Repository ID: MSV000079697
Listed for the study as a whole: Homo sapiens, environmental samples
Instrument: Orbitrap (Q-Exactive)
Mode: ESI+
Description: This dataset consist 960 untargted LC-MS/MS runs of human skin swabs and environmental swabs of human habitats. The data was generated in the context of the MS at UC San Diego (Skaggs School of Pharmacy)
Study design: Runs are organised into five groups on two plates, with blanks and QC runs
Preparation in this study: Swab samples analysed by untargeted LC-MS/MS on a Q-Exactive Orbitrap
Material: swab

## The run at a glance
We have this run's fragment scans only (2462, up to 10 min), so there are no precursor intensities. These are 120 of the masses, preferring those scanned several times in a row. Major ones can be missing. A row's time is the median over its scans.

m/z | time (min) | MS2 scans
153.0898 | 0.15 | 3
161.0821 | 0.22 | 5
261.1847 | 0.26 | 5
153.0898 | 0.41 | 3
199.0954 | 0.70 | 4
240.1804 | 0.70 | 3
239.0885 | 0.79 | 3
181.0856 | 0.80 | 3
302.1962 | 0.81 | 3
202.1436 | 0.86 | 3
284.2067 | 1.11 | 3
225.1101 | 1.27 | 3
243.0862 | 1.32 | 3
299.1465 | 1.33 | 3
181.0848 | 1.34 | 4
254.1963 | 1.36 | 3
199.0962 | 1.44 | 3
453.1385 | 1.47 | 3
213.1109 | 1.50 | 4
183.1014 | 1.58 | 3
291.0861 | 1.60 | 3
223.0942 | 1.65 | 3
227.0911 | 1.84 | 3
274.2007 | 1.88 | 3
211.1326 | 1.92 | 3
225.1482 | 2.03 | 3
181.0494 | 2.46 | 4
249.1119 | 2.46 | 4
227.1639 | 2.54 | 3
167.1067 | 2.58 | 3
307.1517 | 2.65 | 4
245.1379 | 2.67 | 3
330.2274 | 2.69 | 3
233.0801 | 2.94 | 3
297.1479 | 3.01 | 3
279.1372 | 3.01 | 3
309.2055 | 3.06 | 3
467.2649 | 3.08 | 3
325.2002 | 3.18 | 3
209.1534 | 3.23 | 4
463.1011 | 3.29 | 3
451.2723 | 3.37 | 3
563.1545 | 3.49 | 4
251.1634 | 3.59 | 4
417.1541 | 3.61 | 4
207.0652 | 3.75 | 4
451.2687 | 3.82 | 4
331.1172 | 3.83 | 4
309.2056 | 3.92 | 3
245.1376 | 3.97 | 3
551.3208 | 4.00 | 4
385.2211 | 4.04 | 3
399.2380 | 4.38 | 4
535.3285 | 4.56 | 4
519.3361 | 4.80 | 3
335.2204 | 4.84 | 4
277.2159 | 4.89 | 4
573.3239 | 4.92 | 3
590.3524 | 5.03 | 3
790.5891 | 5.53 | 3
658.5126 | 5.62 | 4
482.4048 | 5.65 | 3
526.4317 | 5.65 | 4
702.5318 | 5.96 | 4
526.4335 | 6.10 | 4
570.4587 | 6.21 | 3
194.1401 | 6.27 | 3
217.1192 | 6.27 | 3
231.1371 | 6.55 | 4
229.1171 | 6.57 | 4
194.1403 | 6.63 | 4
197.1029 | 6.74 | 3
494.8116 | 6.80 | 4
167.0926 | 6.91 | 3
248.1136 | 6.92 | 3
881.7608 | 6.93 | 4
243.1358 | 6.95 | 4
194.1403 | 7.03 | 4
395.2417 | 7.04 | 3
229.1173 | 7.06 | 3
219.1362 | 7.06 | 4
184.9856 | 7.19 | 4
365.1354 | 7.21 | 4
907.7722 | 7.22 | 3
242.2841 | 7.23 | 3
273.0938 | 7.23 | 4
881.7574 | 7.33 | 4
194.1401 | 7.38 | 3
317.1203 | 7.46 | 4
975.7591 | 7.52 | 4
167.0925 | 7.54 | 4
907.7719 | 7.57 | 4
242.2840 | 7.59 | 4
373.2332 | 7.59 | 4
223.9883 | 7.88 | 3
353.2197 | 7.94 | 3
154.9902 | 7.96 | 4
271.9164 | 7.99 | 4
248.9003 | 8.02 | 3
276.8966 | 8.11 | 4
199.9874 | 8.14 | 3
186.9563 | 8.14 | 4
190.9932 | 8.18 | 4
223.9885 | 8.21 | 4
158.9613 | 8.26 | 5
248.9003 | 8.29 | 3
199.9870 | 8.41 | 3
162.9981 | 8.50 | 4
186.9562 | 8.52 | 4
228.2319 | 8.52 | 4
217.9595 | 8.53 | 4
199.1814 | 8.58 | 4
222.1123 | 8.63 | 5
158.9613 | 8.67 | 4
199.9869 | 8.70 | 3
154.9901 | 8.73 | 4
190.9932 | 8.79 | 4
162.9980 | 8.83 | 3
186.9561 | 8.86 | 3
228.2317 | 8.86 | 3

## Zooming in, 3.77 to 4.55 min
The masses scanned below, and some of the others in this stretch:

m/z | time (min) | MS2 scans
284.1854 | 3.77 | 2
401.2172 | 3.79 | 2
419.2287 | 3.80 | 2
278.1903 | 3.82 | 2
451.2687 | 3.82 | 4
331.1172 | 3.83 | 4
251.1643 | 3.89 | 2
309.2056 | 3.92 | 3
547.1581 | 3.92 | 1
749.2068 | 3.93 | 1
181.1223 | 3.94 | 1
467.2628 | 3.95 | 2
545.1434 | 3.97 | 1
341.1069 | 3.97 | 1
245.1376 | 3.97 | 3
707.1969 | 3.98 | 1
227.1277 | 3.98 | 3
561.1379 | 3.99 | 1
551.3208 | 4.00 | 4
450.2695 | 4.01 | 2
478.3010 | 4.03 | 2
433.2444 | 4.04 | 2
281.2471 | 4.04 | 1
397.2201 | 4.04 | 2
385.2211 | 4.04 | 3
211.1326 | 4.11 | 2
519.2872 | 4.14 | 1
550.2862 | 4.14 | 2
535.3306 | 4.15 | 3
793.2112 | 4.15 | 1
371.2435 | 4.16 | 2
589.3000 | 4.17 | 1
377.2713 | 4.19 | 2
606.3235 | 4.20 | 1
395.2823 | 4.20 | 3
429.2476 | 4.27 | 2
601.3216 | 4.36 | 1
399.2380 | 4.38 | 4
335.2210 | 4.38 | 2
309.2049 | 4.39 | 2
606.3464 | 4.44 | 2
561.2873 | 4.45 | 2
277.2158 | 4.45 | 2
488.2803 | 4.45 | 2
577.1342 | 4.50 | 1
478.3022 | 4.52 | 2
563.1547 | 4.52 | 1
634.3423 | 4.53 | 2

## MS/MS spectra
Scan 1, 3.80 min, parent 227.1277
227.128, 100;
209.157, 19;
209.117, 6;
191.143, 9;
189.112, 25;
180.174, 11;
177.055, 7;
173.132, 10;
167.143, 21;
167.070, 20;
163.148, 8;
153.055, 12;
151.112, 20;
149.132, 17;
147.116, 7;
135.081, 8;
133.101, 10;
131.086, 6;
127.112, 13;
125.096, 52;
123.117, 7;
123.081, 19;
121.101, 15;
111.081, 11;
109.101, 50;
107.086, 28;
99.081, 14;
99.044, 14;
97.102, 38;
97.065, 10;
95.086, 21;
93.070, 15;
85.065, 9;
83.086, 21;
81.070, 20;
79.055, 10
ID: Ion formula C12H19O4+; adduct and structure open. May be an in-source fragment. Estimated probability 0.99.
Annotated peaks: 227.128 C12H19O4+ precursor; 209.117 C12H17O3+ (loss of H2O); 189.112 C9H17O4+ (loss of C3H2); 167.070 C9H11O3+ (loss of C3H8O); 153.055 C8H9O3+ (loss of C4H10O); 151.112 C10H15O+ (loss of C2H4O3); 149.132 C11H17+ (loss of CH2O4); 147.116 C11H15+ (loss of CH4O4); 133.101 C10H13+ (loss of C2H6O4); 131.086 C10H11+; 127.112 C8H15O+; 123.117 C9H15+; 111.081 C7H11O+; 109.101 C8H13+; 107.086 C8H11+; 99.081 C6H11O+; 99.044 C5H7O2+; 97.102 C7H13+; 97.065 C6H9O+; 95.086 C7H11+; 93.070 C7H9+; 85.065 C5H9O+; 83.086 C6H11+; 81.070 C6H9+; 79.055 C6H7+

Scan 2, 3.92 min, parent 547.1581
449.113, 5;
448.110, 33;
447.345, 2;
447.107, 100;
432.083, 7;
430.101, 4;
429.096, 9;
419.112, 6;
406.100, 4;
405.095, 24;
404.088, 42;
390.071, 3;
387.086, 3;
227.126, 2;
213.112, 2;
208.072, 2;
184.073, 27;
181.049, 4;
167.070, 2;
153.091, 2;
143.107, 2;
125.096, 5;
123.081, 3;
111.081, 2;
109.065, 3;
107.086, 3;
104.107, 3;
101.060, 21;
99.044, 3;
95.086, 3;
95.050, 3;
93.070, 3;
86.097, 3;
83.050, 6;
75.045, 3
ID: Small ions: 101.060 C5H9O2+, 83.050 C5H7O+. Formula: undetermined. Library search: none.

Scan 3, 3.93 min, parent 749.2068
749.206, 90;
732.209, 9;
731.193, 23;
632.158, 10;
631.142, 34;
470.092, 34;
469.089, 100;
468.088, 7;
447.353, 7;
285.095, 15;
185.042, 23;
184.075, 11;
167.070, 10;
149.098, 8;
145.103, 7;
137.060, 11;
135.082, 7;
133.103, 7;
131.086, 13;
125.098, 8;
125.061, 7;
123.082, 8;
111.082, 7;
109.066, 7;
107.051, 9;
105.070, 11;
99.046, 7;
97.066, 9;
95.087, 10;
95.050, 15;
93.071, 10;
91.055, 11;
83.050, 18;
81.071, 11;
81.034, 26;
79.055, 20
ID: Formula C44H25FN8O4 ([M+H]+), rings plus double bonds: 36. No structure assigned.
Annotated peaks: 749.206 C44H26FN8O4+ precursor; 731.193 C44H24FN8O3+ (loss of H2O); 285.095 C20H12FN+•; 137.060 C8H9O2+; 105.070 C8H9+; 83.050 C5H7O+

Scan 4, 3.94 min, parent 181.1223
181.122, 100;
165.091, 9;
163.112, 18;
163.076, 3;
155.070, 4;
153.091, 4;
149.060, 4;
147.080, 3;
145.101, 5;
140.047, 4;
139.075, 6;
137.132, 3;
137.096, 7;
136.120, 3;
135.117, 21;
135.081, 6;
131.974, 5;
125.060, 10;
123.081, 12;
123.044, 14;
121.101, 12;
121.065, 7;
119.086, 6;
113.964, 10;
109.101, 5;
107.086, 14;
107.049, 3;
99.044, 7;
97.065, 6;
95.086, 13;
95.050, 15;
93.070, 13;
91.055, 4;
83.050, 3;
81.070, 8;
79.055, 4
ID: Ion formula C11H17O2+; adduct and structure open. Estimated probability 1.00.
Annotated peaks: 181.122 C11H17O2+ precursor; 165.091 C10H13O2+ (loss of CH4); 163.112 C11H15O+ (loss of H2O); 153.091 C9H13O2+ (loss of C2H4); 147.080 C10H11O+; 145.101 C11H13+ (loss of 2 H2O); 139.075 C8H11O2+ (loss of C3H6); 137.132 C10H17+ (loss of CO2); 137.096 C9H13O+ (loss of C2H4O); 135.117 C10H15+ (loss of CH2O2); 125.060 C7H9O2+ (loss of C4H8); 123.044 C7H7O2+ (loss of C4H10); 121.065 C8H9O+ (loss of C3H8O); 119.086 C9H11+ (loss of C2H6O2); 109.101 C8H13+ (loss of C3H4O2); 107.086 C8H11+ (loss of C3H6O2); 107.049 C7H7O+ (loss of C4H10O); 99.044 C5H7O2+ (loss of C6H10); 97.065 C6H9O+ (loss of C5H8O); 95.086 C7H11+ (loss of C4H6O2); 95.050 C6H7O+ (loss of C5H10O); 93.070 C7H9+ (loss of C4H8O2); 91.055 C7H7+ (loss of C4H10O2); 83.050 C5H7O+ (loss of C6H10O); 81.070 C6H9+; 79.055 C6H7+

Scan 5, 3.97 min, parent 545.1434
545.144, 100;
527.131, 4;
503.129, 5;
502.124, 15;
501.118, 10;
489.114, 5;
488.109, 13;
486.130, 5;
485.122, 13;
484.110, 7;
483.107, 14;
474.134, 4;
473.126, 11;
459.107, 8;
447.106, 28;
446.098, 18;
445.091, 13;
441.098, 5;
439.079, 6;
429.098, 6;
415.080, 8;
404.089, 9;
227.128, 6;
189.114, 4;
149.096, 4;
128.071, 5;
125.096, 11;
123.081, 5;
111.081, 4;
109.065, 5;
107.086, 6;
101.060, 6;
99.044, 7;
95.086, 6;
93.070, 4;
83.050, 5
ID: Ion formula probably C30H25O10+. Estimated probability 0.61.
Annotated peaks: 545.144 C30H25O10+ precursor; 501.118 C28H21O9+ (loss of C2H4O); 488.109 C27H20O9+•; 486.130 C28H22O8+•; 485.122 C28H21O8+ (loss of C2H4O2); 483.107 C28H19O8+ (loss of C2H6O2); 459.107 C26H19O8+ (loss of C4H6O2); 445.091 C25H17O8+; 441.098 C26H17O7+; 429.098 C25H17O7+; 415.080 C24H15O7+; 404.089 C23H16O7+•; 149.096 C10H13O+; 111.081 C7H11O+; 109.065 C7H9O+; 107.086 C8H11+; 101.060 C5H9O2+; 99.044 C5H7O2+; 95.086 C7H11+; 93.070 C7H9+; 83.050 C5H7O+

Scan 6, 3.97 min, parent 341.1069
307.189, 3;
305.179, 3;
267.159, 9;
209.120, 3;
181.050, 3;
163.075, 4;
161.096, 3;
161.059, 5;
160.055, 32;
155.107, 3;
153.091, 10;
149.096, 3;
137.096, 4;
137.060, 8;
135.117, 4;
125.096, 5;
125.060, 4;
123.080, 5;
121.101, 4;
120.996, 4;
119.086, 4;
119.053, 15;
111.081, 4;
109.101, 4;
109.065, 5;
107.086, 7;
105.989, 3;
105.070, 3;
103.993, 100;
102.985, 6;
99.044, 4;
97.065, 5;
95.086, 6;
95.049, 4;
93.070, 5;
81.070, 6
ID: Small ions: 107.086 C8H11+, 97.065 C6H9O+, 95.086 C7H11+, 81.070 C6H9+. Ranked ion formulas (unconfirmed): C17H17N4O2S+ 0.32. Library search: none.

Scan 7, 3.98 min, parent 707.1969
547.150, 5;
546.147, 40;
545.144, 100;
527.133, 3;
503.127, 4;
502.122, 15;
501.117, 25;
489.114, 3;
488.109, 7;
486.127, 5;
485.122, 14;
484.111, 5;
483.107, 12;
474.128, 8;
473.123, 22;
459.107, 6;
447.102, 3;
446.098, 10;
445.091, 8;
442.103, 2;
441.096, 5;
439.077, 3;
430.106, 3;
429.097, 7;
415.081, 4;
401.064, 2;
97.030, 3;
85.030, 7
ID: Ion C36H35O15+, likely [M+H]+ of C36H34O15; structure open. Estimated probability 0.83.
Chance of each structure for C36H34O15 [M+H]+: CC1Cc2c(c(O)c3c(=O)cc4oc5c(=O)cc(OC6OC(CO)C(O)C(O)C6O)c6c(O)c7c8c(c65)c4c3c2OC8(O)C(C)OC7C)C(C)O1, p=0.10; CC1OC(C)C2OC3(O)c4c(c(O)c5c(OC6OC(CO)C(O)C(O)C6O)cc(=O)c6oc7cc(=O)c8c(O)c1c2cc8c7c4c56)C(C)OC3C, p=0.04; something else, p=0.86
Annotated peaks: 545.144 C30H25O10+; 501.117 C28H21O9+; 485.122 C28H21O8+; 483.107 C28H19O8+; 473.123 C27H21O8+; 459.107 C26H19O8+; 441.096 C26H17O7+; 429.097 C25H17O7+

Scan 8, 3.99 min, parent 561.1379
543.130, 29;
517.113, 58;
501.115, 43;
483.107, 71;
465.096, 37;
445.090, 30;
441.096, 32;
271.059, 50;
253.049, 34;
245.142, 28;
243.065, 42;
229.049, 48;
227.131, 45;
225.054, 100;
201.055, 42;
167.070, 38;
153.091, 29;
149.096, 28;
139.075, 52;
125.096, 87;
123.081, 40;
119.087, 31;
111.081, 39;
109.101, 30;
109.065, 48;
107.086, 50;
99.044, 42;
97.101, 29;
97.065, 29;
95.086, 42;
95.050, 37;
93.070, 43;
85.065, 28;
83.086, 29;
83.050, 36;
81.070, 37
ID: Small ions: 149.096 C10H13O+, 111.081 C7H11O+, 109.101 C8H13+, 109.065 C7H9O+, 107.086 C8H11+, 99.044 C5H7O2+, 97.101 C7H13+, 97.065 C6H9O+, 95.086 C7H11+, 95.050 C6H7O+, 93.070 C7H9+, 85.065 C5H9O+, 83.086 C6H11+, 83.050 C5H7O+, 81.070 C6H9+. Formula: undetermined. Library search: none.

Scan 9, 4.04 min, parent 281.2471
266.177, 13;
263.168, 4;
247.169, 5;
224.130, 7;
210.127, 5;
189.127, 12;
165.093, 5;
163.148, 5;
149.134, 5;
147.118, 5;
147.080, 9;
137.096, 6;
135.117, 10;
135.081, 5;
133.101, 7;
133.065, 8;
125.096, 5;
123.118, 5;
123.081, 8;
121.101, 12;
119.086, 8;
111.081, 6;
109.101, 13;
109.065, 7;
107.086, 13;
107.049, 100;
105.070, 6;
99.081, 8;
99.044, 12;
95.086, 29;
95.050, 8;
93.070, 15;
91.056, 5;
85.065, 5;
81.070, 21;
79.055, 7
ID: Ion C18H33O2+, likely [M+H]+ of C18H32O2; structure open. Estimated probability 0.84.
Annotated peaks: 163.148 C12H19+; 137.096 C9H13O+; 135.117 C10H15+; 133.101 C10H13+; 119.086 C9H11+; 111.081 C7H11O+; 109.101 C8H13+; 109.065 C7H9O+; 107.086 C8H11+; 107.049 C7H7O+; 105.070 C8H9+; 99.081 C6H11O+; 99.044 C5H7O2+; 95.086 C7H11+; 95.050 C6H7O+; 93.070 C7H9+; 85.065 C5H9O+; 81.070 C6H9+

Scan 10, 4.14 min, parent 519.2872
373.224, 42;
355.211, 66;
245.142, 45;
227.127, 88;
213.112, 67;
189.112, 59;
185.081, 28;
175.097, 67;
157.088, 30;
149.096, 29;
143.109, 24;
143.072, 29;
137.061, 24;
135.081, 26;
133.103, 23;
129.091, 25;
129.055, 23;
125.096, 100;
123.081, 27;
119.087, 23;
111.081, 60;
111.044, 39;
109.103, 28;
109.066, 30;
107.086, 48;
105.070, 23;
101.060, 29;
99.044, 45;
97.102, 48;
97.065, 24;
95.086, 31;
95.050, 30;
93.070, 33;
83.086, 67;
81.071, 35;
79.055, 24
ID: Small ions: 149.096 C10H13O+, 129.091 C7H13O2+, 129.055 C6H9O3+, 111.081 C7H11O+, 111.044 C6H7O2+, 107.086 C8H11+, 105.070 C8H9+, 101.060 C5H9O2+, 99.044 C5H7O2+, 97.102 C7H13+, 97.065 C6H9O+, 95.086 C7H11+, 95.050 C6H7O+, 93.070 C7H9+, 83.086 C6H11+, 81.071 C6H9+, 79.055 C6H7+. Formula: undetermined. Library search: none.

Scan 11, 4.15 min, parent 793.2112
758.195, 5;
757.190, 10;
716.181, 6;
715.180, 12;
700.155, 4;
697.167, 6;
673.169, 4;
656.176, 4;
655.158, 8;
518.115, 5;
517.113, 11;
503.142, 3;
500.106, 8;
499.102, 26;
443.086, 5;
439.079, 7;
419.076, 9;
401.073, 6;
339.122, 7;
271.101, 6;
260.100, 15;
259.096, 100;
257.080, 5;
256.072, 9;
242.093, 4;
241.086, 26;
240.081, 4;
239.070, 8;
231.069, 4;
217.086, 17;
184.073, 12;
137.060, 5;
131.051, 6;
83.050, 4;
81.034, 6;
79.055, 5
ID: Losses from the precursor: 2 H2O to 757.190. Small ions: 81.034 C5H5O+. Formula: undetermined. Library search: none.

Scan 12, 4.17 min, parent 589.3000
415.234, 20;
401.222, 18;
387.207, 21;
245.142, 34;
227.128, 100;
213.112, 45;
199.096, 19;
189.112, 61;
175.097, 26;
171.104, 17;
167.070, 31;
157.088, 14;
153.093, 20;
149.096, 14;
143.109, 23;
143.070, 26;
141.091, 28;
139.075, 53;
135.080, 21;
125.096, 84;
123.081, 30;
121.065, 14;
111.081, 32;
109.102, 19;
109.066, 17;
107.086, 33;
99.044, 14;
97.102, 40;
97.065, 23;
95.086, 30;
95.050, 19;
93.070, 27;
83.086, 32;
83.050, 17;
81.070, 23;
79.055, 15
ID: Ion formula probably C32H45O10+. Estimated probability 0.57.
Annotated peaks: 415.234 C21H35O8+; 227.128 C12H19O4+; 213.112 C11H17O4+; 199.096 C10H15O4+; 189.112 C9H17O4+; 175.097 C8H15O4+; 167.070 C9H11O3+; 149.096 C10H13O+; 143.070 C7H11O3+; 141.091 C8H13O2+; 139.075 C8H11O2+; 121.065 C8H9O+; 111.081 C7H11O+; 109.102 C8H13+; 107.086 C8H11+; 99.044 C5H7O2+; 97.102 C7H13+; 97.065 C6H9O+; 95.086 C7H11+; 95.050 C6H7O+; 93.070 C7H9+; 83.086 C6H11+; 83.050 C5H7O+; 81.070 C6H9+; 79.055 C6H7+

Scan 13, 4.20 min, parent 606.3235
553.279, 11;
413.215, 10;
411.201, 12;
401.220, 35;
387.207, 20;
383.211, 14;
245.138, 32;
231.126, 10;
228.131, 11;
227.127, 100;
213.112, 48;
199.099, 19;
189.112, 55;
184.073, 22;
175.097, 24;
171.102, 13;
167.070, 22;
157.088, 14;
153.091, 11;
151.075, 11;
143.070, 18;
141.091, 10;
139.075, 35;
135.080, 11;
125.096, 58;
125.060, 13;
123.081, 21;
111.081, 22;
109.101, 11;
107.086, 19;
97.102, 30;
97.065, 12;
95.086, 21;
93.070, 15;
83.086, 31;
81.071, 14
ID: Small ions: 171.102 C9H15O3+, 143.070 C7H11O3+, 141.091 C8H13O2+, 125.060 C7H9O2+, 111.081 C7H11O+, 109.101 C8H13+, 107.086 C8H11+, 97.102 C7H13+, 97.065 C6H9O+, 95.086 C7H11+, 93.070 C7H9+, 83.086 C6H11+. Formula: undetermined. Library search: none.

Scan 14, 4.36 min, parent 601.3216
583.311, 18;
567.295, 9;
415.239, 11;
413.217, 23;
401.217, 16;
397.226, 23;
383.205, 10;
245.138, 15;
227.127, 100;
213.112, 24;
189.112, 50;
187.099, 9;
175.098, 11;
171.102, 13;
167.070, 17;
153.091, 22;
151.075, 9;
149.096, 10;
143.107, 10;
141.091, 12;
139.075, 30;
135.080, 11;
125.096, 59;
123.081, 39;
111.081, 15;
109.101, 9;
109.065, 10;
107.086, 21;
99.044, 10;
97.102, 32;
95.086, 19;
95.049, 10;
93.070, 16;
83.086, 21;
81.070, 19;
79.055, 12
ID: Ion C30H49O12+, likely [M+H]+ of C30H48O12; structure open. Estimated probability 0.89.
Annotated peaks: 583.311 C30H47O11+ (loss of H2O); 413.217 C21H33O8+; 401.217 C20H33O8+; 383.205 C20H31O7+; 227.127 C12H19O4+; 213.112 C11H17O4+; 189.112 C9H17O4+; 171.102 C9H15O3+; 167.070 C9H11O3+; 153.091 C9H13O2+; 151.075 C9H11O2+; 149.096 C10H13O+; 143.107 C8H15O2+; 141.091 C8H13O2+; 139.075 C8H11O2+; 111.081 C7H11O+; 109.101 C8H13+; 109.065 C7H9O+; 107.086 C8H11+; 99.044 C5H7O2+; 97.102 C7H13+; 95.086 C7H11+; 95.049 C6H7O+; 93.070 C7H9+; 83.086 C6H11+; 81.070 C6H9+; 79.055 C6H7+

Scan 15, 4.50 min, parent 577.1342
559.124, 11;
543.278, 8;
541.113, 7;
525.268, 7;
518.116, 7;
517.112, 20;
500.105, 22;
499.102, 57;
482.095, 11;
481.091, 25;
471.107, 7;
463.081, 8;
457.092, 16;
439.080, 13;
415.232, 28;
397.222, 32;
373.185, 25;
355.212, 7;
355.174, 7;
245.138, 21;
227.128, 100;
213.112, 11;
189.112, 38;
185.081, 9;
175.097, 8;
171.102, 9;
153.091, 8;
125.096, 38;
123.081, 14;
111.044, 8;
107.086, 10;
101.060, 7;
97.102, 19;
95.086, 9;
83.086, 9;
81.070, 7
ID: Ion formula probably C30H25O12+.

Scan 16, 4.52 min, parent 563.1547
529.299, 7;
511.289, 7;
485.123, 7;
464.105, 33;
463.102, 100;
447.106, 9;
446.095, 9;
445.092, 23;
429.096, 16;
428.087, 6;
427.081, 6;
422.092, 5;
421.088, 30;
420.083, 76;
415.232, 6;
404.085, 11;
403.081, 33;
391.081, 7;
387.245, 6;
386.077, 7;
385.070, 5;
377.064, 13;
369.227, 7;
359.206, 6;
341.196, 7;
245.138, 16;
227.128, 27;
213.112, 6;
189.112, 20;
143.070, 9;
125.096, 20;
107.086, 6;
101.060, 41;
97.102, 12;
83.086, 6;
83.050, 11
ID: Ion formula probably C30H27O11+. Estimated probability 0.51.
Annotated peaks: 485.123 C28H21O8+ (loss of C2H6O3); 463.102 C25H19O9+; 445.092 C25H17O8+; 429.096 C25H17O7+; 427.081 C25H15O7+; 420.083 C23H16O8+•; 403.081 C23H15O7+; 391.081 C22H15O7+; 385.070 C23H13O6+; 213.112 C11H17O4+; 143.070 C7H11O3+; 107.086 C8H11+; 101.060 C5H9O2+; 97.102 C7H13+; 83.086 C6H11+; 83.050 C5H7O+

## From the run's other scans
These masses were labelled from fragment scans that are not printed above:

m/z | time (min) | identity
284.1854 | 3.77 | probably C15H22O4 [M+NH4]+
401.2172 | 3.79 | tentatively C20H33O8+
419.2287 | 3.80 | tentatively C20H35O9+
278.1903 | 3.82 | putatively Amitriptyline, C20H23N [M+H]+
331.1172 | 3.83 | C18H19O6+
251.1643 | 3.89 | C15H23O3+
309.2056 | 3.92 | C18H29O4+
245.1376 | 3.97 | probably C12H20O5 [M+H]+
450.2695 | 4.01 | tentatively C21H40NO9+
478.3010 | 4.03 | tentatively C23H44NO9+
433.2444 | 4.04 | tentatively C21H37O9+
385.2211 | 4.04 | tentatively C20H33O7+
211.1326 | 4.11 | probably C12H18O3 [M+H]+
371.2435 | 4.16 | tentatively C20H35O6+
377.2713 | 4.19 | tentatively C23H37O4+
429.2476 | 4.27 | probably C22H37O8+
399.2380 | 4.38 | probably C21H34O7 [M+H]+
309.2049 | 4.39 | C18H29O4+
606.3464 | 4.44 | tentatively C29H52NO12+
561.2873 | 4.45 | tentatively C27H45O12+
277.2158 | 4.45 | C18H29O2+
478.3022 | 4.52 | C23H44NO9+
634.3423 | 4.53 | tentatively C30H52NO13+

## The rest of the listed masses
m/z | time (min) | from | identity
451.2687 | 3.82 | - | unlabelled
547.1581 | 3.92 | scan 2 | unlabelled
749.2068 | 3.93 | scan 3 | probably C44H25FN8O4 [M+H]+
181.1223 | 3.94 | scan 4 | C11H17O2+
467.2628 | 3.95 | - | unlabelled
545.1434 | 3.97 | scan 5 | tentatively C30H25O10+
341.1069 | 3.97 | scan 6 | unlabelled
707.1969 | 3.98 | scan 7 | probably C36H34O15 [M+H]+
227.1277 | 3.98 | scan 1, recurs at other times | C12H19O4+ (perhaps background, or a peak's tail)
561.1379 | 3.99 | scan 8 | unlabelled
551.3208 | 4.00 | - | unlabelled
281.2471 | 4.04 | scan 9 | probably C18H32O2 [M+H]+
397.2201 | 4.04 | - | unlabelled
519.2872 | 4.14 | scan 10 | unlabelled
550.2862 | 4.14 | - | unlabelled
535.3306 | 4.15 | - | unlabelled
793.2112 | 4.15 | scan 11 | unlabelled
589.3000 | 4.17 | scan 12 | tentatively C32H45O10+
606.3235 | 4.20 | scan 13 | unlabelled
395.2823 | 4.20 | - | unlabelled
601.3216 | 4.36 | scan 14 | probably C30H48O12 [M+H]+
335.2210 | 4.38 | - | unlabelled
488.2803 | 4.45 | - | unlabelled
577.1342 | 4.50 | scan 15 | tentatively C30H25O12+
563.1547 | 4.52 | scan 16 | tentatively C30H27O11+